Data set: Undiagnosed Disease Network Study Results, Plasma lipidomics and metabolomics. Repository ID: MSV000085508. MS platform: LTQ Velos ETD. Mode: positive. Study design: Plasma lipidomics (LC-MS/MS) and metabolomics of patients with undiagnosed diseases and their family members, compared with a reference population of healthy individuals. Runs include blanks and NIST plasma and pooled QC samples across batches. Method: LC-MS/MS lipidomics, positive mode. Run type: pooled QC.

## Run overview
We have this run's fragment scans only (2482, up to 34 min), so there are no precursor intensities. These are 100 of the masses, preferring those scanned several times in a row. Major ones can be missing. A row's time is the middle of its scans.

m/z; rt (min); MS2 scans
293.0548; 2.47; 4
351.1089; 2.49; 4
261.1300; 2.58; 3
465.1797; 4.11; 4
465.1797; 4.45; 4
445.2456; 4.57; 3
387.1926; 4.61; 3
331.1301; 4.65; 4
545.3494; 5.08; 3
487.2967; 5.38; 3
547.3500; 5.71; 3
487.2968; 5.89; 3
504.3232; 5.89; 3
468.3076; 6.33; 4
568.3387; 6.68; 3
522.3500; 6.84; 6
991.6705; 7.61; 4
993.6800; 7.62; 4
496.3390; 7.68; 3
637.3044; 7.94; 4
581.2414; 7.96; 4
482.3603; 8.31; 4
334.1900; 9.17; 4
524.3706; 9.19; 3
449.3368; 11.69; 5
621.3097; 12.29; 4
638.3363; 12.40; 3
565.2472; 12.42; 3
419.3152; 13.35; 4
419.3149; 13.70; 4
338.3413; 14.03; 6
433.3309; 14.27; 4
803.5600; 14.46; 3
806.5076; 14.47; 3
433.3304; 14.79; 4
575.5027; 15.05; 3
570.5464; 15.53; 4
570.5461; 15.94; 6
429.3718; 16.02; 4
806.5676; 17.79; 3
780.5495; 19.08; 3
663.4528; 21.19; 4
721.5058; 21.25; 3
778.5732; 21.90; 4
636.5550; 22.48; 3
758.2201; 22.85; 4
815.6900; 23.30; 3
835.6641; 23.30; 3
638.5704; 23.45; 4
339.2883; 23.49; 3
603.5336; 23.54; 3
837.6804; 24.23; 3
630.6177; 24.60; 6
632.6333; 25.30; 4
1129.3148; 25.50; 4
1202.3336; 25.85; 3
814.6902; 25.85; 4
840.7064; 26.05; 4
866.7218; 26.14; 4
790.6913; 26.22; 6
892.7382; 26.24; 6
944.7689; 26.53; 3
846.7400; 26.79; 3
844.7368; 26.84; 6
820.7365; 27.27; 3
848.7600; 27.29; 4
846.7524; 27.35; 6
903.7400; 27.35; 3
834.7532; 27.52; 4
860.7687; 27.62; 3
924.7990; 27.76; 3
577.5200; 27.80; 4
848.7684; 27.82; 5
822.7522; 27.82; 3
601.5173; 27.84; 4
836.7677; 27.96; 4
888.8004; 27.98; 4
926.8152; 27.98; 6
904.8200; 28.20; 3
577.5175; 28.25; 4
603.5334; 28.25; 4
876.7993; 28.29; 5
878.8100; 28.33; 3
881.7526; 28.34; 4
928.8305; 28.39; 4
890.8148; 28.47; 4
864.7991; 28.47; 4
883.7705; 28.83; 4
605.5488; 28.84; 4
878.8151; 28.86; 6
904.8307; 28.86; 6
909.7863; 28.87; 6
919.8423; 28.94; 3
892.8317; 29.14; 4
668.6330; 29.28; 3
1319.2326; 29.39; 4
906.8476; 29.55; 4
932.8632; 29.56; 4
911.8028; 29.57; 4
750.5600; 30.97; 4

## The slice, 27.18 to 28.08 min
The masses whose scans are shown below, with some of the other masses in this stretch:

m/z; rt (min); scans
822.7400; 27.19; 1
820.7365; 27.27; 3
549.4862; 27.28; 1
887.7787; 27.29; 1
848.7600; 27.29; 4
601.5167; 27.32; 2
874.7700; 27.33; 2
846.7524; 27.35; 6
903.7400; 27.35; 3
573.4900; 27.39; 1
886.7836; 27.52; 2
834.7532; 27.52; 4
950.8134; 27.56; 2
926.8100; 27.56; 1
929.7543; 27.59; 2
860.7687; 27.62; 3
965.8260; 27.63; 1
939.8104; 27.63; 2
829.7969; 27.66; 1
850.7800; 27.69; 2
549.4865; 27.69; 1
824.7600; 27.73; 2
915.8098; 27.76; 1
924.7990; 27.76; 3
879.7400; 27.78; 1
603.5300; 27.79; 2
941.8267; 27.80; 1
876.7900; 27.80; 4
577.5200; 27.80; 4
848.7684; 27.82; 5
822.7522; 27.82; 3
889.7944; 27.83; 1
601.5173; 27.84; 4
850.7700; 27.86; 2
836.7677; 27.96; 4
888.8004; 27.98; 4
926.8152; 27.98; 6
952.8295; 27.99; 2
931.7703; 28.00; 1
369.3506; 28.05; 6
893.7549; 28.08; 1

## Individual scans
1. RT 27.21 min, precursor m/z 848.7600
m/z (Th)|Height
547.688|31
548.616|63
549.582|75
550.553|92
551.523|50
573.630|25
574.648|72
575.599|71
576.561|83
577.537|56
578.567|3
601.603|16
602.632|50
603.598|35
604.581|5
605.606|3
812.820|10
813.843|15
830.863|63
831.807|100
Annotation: Best ion formula, uncertain: C53H100NO6+. The selected precursor is its M+2 isotope peak.

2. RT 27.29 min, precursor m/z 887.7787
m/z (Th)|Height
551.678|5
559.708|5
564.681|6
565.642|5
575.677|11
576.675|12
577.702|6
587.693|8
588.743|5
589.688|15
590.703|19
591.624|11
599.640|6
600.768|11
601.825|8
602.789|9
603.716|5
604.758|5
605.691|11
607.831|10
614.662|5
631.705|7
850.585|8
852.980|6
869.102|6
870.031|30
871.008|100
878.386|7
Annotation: Best ion formula, uncertain: C55H103N2O6+. Another ion of the same compound would help confirm this.

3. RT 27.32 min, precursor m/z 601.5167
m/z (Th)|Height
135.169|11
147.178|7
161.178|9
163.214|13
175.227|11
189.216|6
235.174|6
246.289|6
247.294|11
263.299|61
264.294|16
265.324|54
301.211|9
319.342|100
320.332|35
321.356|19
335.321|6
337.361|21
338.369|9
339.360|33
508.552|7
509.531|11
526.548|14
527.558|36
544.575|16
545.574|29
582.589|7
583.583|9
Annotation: Best ion formula, uncertain: C39H69O4+. A better scan would help confirm this.

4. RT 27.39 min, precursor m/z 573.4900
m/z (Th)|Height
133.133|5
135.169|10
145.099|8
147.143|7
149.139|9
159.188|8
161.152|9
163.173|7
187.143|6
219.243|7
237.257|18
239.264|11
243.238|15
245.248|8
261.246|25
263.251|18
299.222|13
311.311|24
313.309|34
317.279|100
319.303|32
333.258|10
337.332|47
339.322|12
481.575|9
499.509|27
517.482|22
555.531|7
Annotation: Best ion formula, uncertain: C34H69O4S+. A better scan would help confirm this.

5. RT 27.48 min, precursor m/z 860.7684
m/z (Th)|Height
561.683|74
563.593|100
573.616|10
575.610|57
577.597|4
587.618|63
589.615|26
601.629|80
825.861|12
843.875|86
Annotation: Best ion formula, uncertain: C54H102NO6+.

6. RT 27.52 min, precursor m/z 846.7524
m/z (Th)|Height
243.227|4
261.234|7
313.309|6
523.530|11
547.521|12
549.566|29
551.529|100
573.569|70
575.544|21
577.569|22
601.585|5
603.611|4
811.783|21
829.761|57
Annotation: Best ion formula, uncertain: C53H100NO6+.

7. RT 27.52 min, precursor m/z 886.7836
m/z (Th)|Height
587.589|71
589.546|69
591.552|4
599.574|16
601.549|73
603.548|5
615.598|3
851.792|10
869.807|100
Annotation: Best ion formula, uncertain: C56H104NO6+. Much of the strong signal is not assigned to this ion.

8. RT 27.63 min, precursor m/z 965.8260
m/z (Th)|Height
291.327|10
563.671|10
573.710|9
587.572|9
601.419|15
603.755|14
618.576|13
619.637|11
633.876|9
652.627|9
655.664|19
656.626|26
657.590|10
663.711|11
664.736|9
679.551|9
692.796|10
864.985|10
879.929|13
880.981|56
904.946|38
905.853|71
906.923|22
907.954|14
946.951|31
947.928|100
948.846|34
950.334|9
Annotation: Best ion formula, uncertain: C61H109N2O6+. Another ion of the same compound would help confirm this.

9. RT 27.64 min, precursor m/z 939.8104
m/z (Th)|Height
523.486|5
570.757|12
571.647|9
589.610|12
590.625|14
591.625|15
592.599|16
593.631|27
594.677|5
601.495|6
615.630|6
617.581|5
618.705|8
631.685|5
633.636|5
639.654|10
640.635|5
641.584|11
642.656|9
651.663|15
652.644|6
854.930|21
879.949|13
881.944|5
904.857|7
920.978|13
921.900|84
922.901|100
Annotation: Best ion formula, uncertain: C59H107N2O6+. Another ion of the same compound would help confirm this.

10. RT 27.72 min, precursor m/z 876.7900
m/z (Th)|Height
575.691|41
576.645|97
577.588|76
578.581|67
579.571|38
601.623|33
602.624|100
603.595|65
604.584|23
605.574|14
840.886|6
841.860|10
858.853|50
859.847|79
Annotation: Best ion formula, uncertain: C55H104NO6+. The selected precursor is its M+2 isotope peak.

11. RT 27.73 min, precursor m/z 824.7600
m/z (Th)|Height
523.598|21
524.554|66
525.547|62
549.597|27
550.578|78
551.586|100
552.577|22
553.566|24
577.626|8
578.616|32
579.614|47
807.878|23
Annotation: Best ion formula, uncertain: C51H100NO6+. The selected precursor is its M+2 isotope peak.

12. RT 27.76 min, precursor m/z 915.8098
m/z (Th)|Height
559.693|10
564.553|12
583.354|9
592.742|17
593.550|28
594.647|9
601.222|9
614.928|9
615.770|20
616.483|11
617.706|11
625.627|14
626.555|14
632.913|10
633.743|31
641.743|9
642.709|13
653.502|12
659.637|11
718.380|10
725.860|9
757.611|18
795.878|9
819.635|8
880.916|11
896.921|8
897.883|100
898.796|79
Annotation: Best ion formula, uncertain: C57H107N2O6+. Another ion of the same compound would help confirm this.

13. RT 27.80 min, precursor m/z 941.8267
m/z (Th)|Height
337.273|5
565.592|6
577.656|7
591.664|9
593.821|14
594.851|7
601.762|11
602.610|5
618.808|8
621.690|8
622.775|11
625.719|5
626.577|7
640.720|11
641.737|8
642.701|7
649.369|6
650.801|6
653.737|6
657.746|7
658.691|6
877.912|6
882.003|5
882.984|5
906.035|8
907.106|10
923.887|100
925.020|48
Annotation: Best ion formula, uncertain: C59H109N2O6+. Another ion of the same compound would help confirm this.

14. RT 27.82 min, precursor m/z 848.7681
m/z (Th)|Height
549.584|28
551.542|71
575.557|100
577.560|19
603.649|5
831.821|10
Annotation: The ion is C53H102NO6+. A better scan would help confirm this.

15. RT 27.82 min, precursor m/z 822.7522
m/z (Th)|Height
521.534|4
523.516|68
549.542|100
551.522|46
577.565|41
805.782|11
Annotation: Best ion formula, uncertain: C51H100NO6+. A better scan would help confirm this.

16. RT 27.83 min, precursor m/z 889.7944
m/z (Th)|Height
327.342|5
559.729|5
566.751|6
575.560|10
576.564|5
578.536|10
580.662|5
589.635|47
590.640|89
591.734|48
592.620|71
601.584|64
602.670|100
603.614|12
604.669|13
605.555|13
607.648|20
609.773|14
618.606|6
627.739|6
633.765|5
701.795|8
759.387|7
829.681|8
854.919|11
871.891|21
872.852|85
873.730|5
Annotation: Best ion formula, uncertain: C55H105N2O6+. Another ion of the same compound would help confirm this.

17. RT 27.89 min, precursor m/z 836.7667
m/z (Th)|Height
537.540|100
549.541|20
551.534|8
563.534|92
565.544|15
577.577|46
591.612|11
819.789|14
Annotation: Best ion formula, uncertain: C52H102NO6+.

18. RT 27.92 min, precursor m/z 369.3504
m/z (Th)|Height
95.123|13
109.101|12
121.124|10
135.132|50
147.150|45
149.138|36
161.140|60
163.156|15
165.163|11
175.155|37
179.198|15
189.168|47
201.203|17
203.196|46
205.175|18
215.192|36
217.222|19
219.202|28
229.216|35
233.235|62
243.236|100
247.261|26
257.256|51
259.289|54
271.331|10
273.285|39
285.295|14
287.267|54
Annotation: Best ion formula, uncertain: C27H45+. A better scan would help confirm this. Much of the strong signal is not assigned to this ion.

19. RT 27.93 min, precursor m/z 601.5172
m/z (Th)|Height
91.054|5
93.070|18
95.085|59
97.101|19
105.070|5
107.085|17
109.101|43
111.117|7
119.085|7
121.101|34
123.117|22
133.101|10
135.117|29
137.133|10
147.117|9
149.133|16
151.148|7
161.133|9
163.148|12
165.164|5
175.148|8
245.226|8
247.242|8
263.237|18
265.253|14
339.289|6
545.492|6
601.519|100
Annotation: Likely formula C39H70O5 ([M+H-H2O]+, ion C39H69O4+).
Peak assignments: m/z 91.054 C7H7+; m/z 93.070 C7H9+; m/z 95.085 C7H11+; m/z 97.101 C7H13+; m/z 105.070 C8H9+; m/z 107.085 C8H11+; m/z 109.101 C8H13+; m/z 111.117 C8H15+; m/z 119.085 C9H11+; m/z 121.101 C9H13+; m/z 123.117 C9H15+; m/z 133.101 C10H13+; m/z 135.117 C10H15+; m/z 137.133 C10H17+; m/z 147.117 C11H15+; m/z 149.133 C11H17+; m/z 151.148 C11H19+; m/z 161.133 C12H17+; m/z 163.148 C12H19+; m/z 165.164 C12H21+; m/z 175.148 C13H19+; m/z 245.226 C18H29+; m/z 247.242 C18H31+; m/z 263.237 C18H31O+; m/z 265.253 C18H33O+; m/z 339.289 C21H39O3+; m/z 545.492 C36H65O3+ (C3H4O lost); m/z 601.519 C39H69O4+ (precursor)

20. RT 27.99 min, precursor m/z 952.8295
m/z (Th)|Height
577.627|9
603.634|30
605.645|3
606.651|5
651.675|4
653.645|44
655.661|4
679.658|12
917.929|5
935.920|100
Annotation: The ion is C61H110NO6+. A better scan would help confirm this. Much of the strong signal is not assigned to this ion.

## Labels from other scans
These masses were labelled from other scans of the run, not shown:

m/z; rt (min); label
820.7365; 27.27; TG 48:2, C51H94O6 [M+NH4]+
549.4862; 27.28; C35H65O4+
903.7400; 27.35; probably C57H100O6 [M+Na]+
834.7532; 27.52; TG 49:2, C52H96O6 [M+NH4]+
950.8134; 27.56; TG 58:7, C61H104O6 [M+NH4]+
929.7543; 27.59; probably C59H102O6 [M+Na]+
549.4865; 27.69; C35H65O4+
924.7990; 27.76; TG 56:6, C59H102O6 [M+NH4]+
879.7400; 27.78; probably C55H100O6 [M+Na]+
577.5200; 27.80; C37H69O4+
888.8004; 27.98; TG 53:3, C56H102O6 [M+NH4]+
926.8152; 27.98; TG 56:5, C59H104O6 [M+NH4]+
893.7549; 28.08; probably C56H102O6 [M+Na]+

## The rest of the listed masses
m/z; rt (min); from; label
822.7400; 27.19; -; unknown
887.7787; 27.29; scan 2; tentatively C55H103N2O6+
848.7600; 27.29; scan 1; perhaps an isotope peak of C53H100NO6+
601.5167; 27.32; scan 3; tentatively C39H69O4+
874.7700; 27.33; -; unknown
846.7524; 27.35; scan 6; tentatively C53H100NO6+
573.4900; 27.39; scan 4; tentatively C34H69O4S+
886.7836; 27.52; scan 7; tentatively C56H104NO6+ (the spectrum may be mixed)
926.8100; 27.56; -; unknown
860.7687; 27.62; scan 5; tentatively C54H102NO6+
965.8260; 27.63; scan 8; tentatively C61H109N2O6+
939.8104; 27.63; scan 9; tentatively C59H107N2O6+
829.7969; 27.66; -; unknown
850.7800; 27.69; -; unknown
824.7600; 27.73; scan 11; perhaps an isotope peak of C51H100NO6+
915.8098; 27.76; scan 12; tentatively C57H107N2O6+
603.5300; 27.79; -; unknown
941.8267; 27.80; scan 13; tentatively C59H109N2O6+
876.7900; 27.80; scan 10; perhaps an isotope peak of C55H104NO6+
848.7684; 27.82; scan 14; probably C53H102NO6+
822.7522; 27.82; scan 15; tentatively C51H100NO6+
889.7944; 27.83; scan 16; tentatively C55H105N2O6+
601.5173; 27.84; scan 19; probably C39H70O5 [M+H-H2O]+
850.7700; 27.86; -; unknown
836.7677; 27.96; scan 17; tentatively C52H102NO6+
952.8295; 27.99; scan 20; probably C61H110NO6+ (the spectrum may be mixed)
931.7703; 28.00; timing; probably [M+Na]+ of the molecule that gives 926.8152 (TG 56:5)
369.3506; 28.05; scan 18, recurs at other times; tentatively C27H45+ (the spectrum may be mixed) (perhaps background, or a peak's tail)

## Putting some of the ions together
- At 27.98 min, 2 masses probably come from one molecule, TG 56:5 (C59H104O6): 926.8152 [M+NH4]+ and 931.7703 [M+Na]+.